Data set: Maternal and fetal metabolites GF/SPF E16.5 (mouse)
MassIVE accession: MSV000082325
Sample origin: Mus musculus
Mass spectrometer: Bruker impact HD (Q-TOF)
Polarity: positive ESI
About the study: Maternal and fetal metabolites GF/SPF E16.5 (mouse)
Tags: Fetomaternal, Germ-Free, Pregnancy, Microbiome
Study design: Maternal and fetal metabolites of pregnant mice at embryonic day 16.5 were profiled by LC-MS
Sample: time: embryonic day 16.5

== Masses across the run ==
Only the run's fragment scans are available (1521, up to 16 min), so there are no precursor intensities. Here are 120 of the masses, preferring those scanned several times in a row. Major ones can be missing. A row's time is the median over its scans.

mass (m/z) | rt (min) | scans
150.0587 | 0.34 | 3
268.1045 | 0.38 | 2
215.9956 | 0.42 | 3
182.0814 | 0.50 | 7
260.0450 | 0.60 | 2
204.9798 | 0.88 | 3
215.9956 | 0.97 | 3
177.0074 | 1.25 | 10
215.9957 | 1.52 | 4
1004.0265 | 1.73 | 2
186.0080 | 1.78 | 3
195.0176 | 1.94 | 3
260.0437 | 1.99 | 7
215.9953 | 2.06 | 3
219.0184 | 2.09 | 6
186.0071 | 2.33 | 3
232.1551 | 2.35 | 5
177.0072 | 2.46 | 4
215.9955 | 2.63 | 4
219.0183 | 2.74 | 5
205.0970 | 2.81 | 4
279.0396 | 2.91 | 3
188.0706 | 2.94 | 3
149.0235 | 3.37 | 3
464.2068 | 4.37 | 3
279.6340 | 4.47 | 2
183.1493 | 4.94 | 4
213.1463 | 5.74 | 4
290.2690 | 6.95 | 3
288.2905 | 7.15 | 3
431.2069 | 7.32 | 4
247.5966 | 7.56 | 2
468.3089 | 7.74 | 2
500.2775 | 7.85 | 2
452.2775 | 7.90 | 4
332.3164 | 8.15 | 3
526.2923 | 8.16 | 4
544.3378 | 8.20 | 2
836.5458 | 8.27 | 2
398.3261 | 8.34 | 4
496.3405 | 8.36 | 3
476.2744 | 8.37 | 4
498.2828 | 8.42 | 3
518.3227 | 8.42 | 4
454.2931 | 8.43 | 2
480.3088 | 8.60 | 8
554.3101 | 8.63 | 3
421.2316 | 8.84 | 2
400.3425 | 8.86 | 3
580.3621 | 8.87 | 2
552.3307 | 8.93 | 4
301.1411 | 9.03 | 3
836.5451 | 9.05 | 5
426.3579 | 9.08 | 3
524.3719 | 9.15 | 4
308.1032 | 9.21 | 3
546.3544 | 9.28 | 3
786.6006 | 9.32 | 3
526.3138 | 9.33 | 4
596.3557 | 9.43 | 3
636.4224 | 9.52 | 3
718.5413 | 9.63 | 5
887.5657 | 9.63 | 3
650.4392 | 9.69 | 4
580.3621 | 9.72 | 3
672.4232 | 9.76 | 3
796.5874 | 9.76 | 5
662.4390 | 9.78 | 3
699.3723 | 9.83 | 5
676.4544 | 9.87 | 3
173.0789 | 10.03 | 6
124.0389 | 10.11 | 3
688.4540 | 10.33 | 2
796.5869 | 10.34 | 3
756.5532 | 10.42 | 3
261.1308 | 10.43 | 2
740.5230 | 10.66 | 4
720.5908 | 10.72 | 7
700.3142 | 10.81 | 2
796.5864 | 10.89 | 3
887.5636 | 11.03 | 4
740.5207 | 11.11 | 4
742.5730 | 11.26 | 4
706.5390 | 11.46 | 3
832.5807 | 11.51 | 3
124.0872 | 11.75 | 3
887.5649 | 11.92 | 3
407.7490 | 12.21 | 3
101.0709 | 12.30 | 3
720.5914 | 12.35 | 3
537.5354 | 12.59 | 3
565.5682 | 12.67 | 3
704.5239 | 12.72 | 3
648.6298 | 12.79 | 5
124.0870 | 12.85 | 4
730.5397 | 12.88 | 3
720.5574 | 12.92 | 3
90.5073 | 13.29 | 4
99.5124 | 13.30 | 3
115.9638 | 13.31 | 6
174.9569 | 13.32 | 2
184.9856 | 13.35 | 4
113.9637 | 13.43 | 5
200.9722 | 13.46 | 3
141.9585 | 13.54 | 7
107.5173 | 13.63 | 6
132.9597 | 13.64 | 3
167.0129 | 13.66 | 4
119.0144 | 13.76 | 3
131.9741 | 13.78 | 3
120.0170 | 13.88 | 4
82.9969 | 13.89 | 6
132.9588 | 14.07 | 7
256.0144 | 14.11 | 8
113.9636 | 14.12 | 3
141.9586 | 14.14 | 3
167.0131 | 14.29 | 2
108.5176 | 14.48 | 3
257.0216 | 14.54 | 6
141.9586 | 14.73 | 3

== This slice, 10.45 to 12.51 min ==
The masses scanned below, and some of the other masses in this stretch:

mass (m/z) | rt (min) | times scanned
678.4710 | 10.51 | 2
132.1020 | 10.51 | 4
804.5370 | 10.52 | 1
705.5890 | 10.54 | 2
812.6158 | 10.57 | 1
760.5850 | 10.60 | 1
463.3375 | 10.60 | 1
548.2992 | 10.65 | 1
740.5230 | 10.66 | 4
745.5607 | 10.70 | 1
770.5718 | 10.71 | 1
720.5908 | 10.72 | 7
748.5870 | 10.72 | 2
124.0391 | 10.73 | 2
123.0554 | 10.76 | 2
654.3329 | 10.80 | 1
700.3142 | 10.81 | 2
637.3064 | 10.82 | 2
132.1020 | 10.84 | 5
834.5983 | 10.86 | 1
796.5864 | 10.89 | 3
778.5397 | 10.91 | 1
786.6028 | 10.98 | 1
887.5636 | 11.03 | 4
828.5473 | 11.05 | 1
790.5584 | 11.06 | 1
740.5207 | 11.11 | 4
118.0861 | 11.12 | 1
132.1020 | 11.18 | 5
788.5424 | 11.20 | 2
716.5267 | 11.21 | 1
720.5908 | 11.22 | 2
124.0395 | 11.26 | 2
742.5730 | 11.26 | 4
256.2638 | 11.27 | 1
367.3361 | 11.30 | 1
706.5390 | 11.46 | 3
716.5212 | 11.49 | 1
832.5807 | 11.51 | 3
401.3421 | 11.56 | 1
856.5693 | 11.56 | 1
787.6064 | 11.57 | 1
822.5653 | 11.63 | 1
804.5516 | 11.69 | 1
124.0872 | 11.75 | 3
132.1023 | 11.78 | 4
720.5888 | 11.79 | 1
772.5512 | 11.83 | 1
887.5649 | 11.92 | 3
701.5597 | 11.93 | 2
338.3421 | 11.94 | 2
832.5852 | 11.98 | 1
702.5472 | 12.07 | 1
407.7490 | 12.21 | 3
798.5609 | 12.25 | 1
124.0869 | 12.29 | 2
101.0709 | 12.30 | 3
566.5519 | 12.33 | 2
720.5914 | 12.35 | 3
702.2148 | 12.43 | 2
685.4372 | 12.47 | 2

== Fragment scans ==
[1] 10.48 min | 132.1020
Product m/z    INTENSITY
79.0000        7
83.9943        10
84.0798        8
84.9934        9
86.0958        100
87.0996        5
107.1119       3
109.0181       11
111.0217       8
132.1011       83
Tentatively Leucine, CC(C)CC(N)C(=O)O or a related isomer (C6H13NO2, [M+H]+). Confidence 0.59. Likely class: Carboxylic acids and derivatives. A better scan would help confirm this.
Fragment ions:
  86.0958: C5H12N+ (CH2O2 lost)
  132.1011: C6H14NO2+ precursor

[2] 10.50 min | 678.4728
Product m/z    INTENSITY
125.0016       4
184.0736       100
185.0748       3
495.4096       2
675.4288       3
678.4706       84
Composition C35H69NO9P+; not identified further. Confidence 0.92. Likely class: Glycerophospholipids. A better scan would help confirm this.
Fragment ions:
  184.0736: C5H15NO4P+
  678.4706: C35H69NO9P+ precursor

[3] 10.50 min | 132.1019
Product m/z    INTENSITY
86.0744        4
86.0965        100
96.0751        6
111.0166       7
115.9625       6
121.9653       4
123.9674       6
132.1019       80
Tentatively Leucine, CC(C)CC(N)C(=O)O or a related isomer (C6H13NO2, [M+H]+). A better scan would help confirm this. Confidence 0.59.
Fragment ions:
  86.0965: C5H12N+ (CH2O2 lost)
  132.1019: C6H14NO2+ precursor

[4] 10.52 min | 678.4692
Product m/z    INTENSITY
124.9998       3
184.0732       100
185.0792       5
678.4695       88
Likely the lipid PC 27:1;O (C35H68NO9P, [M+H]+). Confidence 0.71.
Fragment ions:
  184.0732: C5H15NO4P+
  678.4695: C35H69NO9P+ precursor

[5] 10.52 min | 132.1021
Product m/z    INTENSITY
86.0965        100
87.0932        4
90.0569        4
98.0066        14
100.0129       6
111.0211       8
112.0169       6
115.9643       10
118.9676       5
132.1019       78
C6H14NO2+; most likely C6H13NO2 as [M+H]+. No structure assigned. Confidence 0.93. Likely class: Carboxylic acids and derivatives. A better scan would help confirm this.
Fragment ions:
  86.0965: C5H12N+ (CH2O2 lost)
  132.1019: C6H14NO2+ precursor
Structure candidates for C6H13NO2 [M+H]+, most likely first:
  Leucine, CC(C)CC(N)C(=O)O, p=0.45
  Isoleucine, CCC(C)C(N)C(=O)O, p=0.09
  none of these, p=0.46

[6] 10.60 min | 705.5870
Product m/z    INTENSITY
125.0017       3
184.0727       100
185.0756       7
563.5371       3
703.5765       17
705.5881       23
Composition C39H82N2O6P+; not identified further.

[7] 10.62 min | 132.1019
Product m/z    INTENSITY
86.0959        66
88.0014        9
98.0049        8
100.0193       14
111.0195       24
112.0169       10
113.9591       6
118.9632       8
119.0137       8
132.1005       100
Precursor loses CH2O2 to 86.0959. No formula scored well. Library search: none.

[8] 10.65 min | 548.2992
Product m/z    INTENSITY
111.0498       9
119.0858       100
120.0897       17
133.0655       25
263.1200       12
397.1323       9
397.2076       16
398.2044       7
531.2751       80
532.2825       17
Tentative composition C33H42NO6+. A better scan would help confirm this. Confidence 0.67.
Fragment ions:
  119.0858: C9H11+
  133.0655: C9H9O+
  531.2751: C33H39O6+ (NH3 lost)
  532.2825: C33H40O6+•

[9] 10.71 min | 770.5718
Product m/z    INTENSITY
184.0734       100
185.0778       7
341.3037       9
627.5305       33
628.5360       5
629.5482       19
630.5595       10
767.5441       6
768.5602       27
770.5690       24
Tentative composition C43H81NO8P+. This spectrum alone may not be enough to confirm it. Confidence 0.53.
Fragment ions:
  184.0734: C5H15NO4P+
  630.5595: C37H77NO4P+
  770.5690: C43H81NO8P+ precursor

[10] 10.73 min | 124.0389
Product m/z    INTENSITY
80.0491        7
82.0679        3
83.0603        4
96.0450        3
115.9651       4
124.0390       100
Tentative composition C6H6NO2+.

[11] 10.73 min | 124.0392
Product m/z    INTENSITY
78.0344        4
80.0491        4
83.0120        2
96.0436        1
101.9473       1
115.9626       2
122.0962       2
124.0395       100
Composition C6H6NO2+; not identified further.

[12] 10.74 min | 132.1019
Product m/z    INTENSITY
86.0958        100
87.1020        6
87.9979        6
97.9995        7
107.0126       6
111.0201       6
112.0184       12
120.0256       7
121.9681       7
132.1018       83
C6H14NO2+; most likely C6H13NO2 as [M+H]+. No structure assigned. Confidence 0.74. Likely class: Carboxylic acids and derivatives. A better scan would help confirm this.
Fragment ions:
  86.0958: C5H12N+ (CH2O2 lost)
  132.1018: C6H14NO2+ precursor
Structure candidates for C6H13NO2 [M+H]+, most likely first:
  Leucine, CC(C)CC(N)C(=O)O, p=0.25
  Isoleucine, CCC(C)C(N)C(=O)O, p=0.03
  none of these, p=0.72

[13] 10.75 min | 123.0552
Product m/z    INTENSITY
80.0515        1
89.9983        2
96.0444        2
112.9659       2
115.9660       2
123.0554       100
Tentative composition C6H7N2O+.

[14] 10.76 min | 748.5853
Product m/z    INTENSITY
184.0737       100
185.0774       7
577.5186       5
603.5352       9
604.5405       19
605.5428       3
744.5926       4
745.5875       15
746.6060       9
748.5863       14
Lipid: PC 33:0 (C41H82NO8P, [M+H]+).
Fragment ions:
  184.0737: C5H15NO4P+
  603.5352: C39H71O4+
  748.5863: C41H83NO8P+ precursor

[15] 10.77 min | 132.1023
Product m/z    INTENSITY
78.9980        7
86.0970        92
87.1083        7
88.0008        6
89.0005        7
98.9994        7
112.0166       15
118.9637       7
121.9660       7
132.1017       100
Tentative composition C6H14NO2+. Confidence 0.70. Likely class: Carboxylic acids and derivatives.
Fragment ions:
  86.0970: C5H12N+ (CH2O2 lost)
  132.1017: C6H14NO2+ precursor

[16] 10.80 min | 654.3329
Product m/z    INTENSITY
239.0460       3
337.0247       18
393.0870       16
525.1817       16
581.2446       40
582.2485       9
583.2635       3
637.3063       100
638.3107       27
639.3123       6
Tentative composition C33H54NO8P2+. This spectrum alone may not be enough to confirm it. Confidence 0.62.
Fragment ions:
  337.0247: C11H15O8P2+
  393.0870: C15H23O8P2+
  525.1817: C25H35O8P2+
  581.2446: C29H43O8P2+ (C4H11N lost)
  637.3063: C33H51O8P2+ (NH3 lost)
Structure candidates for C33H50O8P2 [M+NH4]+, most likely first:
  CC(C)(C)c1ccc(OP2(=O)OCC3(CO2)COP(=O)(Oc2ccc(C(C)(C)C)cc2C(C)(C)C)OC3)c(C(C)(C)C)c1, p=0.30
  none of these, p=0.70

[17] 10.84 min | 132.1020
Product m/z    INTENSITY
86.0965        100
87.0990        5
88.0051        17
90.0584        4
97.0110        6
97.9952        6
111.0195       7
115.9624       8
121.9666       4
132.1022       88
C6H14NO2+; most likely C6H13NO2 as [M+H]+. No structure assigned. A better scan would help confirm this. Confidence 0.93.
Fragment ions:
  86.0965: C5H12N+ (CH2O2 lost)
  132.1022: C6H14NO2+ precursor
Structure candidates for C6H13NO2 [M+H]+, most likely first:
  Leucine, CC(C)CC(N)C(=O)O, p=0.39
  Isoleucine, CCC(C)C(N)C(=O)O, p=0.11
  none of these, p=0.50

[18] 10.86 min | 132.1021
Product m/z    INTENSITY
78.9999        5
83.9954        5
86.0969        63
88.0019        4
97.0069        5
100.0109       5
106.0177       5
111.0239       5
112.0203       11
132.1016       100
Tentatively Leucine, CC(C)CC(N)C(=O)O or a related isomer (C6H13NO2, [M+H]+). Confidence 0.58. Likely class: Carboxylic acids and derivatives. A better scan would help confirm this.
Fragment ions:
  86.0969: C5H12N+ (CH2O2 lost)
  132.1016: C6H14NO2+ precursor

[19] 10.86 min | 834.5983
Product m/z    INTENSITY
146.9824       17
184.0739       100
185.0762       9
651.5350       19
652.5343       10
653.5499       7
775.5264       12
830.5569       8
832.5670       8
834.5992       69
C48H85NO8P+; most likely C48H84NO8P as [M+H]+. No structure assigned. Confidence 0.87. Likely class: Glycerophospholipids. A better scan would help confirm this.
Fragment ions:
  184.0739: C5H15NO4P+
  653.5499: C36H78O7P+
  834.5992: C48H85NO8P+ precursor

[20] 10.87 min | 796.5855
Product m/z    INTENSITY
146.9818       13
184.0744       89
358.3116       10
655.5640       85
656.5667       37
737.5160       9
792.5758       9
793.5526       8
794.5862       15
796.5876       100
Composition C45H83NO8P+; not identified further. Confidence 0.97. Likely class: Glycerophospholipids. A better scan would help confirm this.
Fragment ions:
  184.0744: C5H15NO4P+
  358.3116: C24H40NO+
  737.5160: C42H74O8P+ (C3H9N lost)
  796.5876: C45H83NO8P+ precursor

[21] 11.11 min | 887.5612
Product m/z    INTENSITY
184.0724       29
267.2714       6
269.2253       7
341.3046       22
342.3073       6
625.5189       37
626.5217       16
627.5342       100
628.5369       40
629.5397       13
Tentative composition C47H84O13P+.

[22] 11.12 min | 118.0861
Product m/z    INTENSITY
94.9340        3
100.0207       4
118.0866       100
Tentative composition C5H12NO2+. A better scan would help confirm this.

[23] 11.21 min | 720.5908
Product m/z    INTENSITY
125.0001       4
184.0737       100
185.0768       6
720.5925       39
Lipid: PC O-32:0 (C40H82NO7P, [M+H]+). Only the total of carbons and double bonds is known.
Fragment ions:
  184.0737: C5H15NO4P+

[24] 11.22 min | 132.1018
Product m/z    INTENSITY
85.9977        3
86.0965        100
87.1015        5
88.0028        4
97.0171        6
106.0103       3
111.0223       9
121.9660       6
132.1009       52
Tentatively Leucine, CC(C)CC(N)C(=O)O or a related isomer (C6H13NO2, [M+H]+). Confidence 0.67. Likely class: Carboxylic acids and derivatives. A better scan would help confirm this.
Fragment ions:
  86.0965: C5H12N+ (CH2O2 lost)
  132.1009: C6H14NO2+ precursor

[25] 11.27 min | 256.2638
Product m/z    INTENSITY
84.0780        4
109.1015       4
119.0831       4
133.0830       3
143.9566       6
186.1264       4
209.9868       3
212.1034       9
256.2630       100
Tentative composition C16H34NO+.

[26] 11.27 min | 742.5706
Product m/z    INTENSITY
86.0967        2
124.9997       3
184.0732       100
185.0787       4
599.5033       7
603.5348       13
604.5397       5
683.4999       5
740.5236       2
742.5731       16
Elutes with scan 23, and together they fit one molecule, C40H82NO7P, as [M+H]+ there and [M+Na]+ here. The ion is then C40H82NNaO7P+.
Fragment ions:
  683.4999: C37H73NaO7P+ (C3H9N lost)
  742.5731: C40H82NNaO7P+ precursor

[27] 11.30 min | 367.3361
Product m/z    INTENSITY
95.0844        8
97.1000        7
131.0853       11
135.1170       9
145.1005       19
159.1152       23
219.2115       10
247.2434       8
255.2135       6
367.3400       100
No formula scored well. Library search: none.

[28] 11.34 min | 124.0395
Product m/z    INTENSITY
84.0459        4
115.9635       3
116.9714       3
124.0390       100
Tentative composition C6H6NO2+. A better scan would help confirm this.

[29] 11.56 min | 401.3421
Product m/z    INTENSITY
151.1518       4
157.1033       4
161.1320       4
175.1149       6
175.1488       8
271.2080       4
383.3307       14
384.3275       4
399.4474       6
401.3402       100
No formula scored well. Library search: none.

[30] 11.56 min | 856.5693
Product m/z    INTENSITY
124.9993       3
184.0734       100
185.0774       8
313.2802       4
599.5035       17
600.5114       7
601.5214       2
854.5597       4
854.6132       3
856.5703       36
Tentative composition C46H83NO11P+. Confidence 0.64.
Fragment ions:
  184.0734: C5H15NO4P+
  599.5035: C39H67O4+
  600.5114: C35H71NO4P+
  856.5703: C46H83NO11P+ precursor

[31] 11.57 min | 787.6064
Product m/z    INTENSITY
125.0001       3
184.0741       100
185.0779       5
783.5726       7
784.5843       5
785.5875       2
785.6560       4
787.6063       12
Tentative composition C44H85NO8P+. Confidence 0.89. Likely class: Glycerophospholipids. The selected precursor is its M+1 isotope peak.

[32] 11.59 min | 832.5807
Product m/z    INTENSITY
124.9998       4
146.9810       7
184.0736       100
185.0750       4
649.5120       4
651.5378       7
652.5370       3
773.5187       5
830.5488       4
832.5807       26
Tentative composition C46H84NNaO8P+. Confidence 0.89. Likely class: Glycerophospholipids. Another ion of the same compound would help confirm this.
Fragment ions:
  651.5378: C43H71O4+
  832.5807: C46H84NNaO8P+ precursor

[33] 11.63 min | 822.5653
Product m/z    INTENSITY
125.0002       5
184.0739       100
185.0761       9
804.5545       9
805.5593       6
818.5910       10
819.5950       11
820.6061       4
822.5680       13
Lipid PC 38:6;O (C46H80NO9P, [M+H]+); chains and positions are not fixed. A better scan would help confirm this. Confidence 0.90.
Fragment ions:
  125.0002: C2H6O4P+
  184.0739: C5H15NO4P+
  804.5545: C46H79NO8P+ (H2O lost)
  822.5680: C46H81NO9P+ precursor

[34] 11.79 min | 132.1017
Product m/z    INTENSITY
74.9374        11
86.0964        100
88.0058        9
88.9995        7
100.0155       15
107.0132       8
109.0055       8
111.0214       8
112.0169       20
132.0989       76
Precursor loses CH2O2 to 86.0964. Candidate ion formulas, none certain: C6H14NO2+ 0.18. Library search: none.

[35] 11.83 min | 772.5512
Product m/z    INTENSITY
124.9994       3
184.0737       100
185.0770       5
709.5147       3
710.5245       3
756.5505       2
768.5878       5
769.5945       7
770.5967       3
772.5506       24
Likely the lipid PC 34:3;O (C42H78NO9P, [M+H]+). Confidence 0.84.
Fragment ions:
  184.0737: C5H15NO4P+
  772.5506: C42H79NO9P+ precursor

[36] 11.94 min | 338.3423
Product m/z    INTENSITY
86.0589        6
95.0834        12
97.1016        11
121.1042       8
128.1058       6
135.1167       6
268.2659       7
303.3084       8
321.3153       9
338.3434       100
Tentative composition C22H44NO+.

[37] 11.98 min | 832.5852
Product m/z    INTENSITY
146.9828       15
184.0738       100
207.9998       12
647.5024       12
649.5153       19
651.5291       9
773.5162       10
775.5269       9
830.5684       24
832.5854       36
Tentative composition C46H84NNaO8P+. Another ion of the same compound would help confirm this. Confidence 0.52.
Fragment ions:
  146.9828: C2H5NaO4P+
  775.5269: C43H77NaO8P+ (C3H7N lost)
  832.5854: C46H84NNaO8P+ precursor

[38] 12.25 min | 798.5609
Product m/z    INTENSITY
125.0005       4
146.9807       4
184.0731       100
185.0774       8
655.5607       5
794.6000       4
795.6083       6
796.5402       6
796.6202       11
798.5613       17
Likely the lipid PC 36:4;O (C44H80NO9P, [M+H]+). Confidence 0.77.
Fragment ions:
  125.0005: C2H6O4P+
  184.0731: C5H15NO4P+
  798.5613: C44H81NO9P+ precursor

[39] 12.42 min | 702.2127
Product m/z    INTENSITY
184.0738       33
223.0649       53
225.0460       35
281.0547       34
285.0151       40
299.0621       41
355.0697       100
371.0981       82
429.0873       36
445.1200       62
No formula scored well. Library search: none.

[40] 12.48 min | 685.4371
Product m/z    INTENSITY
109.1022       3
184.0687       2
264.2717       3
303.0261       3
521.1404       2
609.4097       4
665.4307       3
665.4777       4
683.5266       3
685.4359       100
Tentative composition C42H63NaO4P+. Another ion of the same compound would help confirm this.

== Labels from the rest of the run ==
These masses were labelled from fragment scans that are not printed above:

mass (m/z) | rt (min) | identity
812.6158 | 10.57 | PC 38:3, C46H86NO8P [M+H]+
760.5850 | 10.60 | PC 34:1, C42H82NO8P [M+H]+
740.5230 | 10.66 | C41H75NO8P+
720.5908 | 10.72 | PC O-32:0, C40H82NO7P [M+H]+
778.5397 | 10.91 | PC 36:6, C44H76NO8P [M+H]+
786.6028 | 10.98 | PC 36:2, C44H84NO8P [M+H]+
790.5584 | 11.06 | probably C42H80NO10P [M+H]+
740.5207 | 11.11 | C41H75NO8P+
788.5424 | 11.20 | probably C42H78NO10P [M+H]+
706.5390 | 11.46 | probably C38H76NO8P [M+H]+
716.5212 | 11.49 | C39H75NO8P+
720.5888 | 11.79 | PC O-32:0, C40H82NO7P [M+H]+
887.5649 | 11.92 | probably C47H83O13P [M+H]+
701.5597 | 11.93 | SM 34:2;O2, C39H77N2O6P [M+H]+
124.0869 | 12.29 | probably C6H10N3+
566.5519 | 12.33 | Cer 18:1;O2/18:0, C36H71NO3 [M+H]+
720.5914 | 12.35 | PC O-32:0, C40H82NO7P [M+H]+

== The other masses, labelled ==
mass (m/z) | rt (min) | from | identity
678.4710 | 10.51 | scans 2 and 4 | likely PC 27:1;O, C35H68NO9P [M+H]+
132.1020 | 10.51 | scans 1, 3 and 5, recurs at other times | tentatively Leucine or an isomer, C6H13NO2 [M+H]+ (perhaps background, or a peak's tail)
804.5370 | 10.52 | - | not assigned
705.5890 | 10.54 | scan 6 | probably C39H82N2O6P+
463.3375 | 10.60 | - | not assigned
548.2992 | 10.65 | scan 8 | tentatively C33H42NO6+
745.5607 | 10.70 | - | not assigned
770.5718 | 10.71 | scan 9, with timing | tentatively C43H81NO8P+, though it may just be [M+Na]+ of the molecule that gives 748.5870 (PC 33:0)
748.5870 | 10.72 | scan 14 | PC 33:0, C41H82NO8P [M+H]+
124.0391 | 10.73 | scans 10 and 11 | tentatively C6H6NO2+
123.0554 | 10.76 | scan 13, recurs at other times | tentatively C6H7N2O+ (perhaps background, or a peak's tail)
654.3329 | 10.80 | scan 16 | tentatively C33H54NO8P2+
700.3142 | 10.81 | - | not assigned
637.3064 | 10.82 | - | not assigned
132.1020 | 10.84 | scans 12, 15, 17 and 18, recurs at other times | tentatively Leucine or an isomer, C6H13NO2 [M+H]+ (perhaps background, or a peak's tail)
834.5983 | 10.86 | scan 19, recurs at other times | probably C48H84NO8P [M+H]+ (perhaps background, or a peak's tail)
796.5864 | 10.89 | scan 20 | probably C45H83NO8P+
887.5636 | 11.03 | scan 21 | tentatively C47H84O13P+
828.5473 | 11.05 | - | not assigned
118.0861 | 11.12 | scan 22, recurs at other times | tentatively C5H12NO2+ (perhaps background, or a peak's tail)
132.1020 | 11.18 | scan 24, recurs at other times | tentatively Leucine or an isomer, C6H13NO2 [M+H]+ (perhaps background, or a peak's tail)
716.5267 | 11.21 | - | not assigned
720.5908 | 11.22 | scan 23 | PC O-32:0, C40H82NO7P [M+H]+
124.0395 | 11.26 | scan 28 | tentatively C6H6NO2+
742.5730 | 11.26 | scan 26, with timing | probably [M+Na]+ of the molecule that gives 720.5908 (PC O-32:0)
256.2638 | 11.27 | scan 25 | tentatively C16H34NO+
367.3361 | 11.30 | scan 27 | not assigned
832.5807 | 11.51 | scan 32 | tentatively C46H84NNaO8P+
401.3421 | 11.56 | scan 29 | not assigned
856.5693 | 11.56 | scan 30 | tentatively C46H83NO11P+
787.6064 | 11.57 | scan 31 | perhaps an isotope peak of C44H85NO8P+
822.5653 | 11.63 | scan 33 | likely PC 38:6;O, C46H80NO9P [M+H]+
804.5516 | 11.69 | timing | probably [M+H-H2O]+ of the molecule that gives 822.5653 (likely PC 38:6;O)
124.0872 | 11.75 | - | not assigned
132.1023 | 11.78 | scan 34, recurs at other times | not assigned (perhaps background, or a peak's tail)
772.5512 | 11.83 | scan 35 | likely PC 34:3;O, C42H78NO9P [M+H]+
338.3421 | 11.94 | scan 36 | tentatively C22H44NO+
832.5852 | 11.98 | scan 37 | tentatively C46H84NNaO8P+
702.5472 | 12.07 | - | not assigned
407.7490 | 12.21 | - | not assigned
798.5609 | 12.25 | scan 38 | likely PC 36:4;O, C44H80NO9P [M+H]+
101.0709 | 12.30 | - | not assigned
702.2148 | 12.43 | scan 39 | not assigned
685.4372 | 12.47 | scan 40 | tentatively C42H63NaO4P+

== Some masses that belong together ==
- At 11.22 min, 2 masses probably come from one molecule, PC O-32:0 (C40H82NO7P): 720.5908 [M+H]+ and 742.5730 [M+Na]+.
- At 11.63 min, 2 masses probably come from one molecule, likely PC 38:6;O (C46H80NO9P): 822.5653 [M+H]+ and 804.5516 [M+H-H2O]+.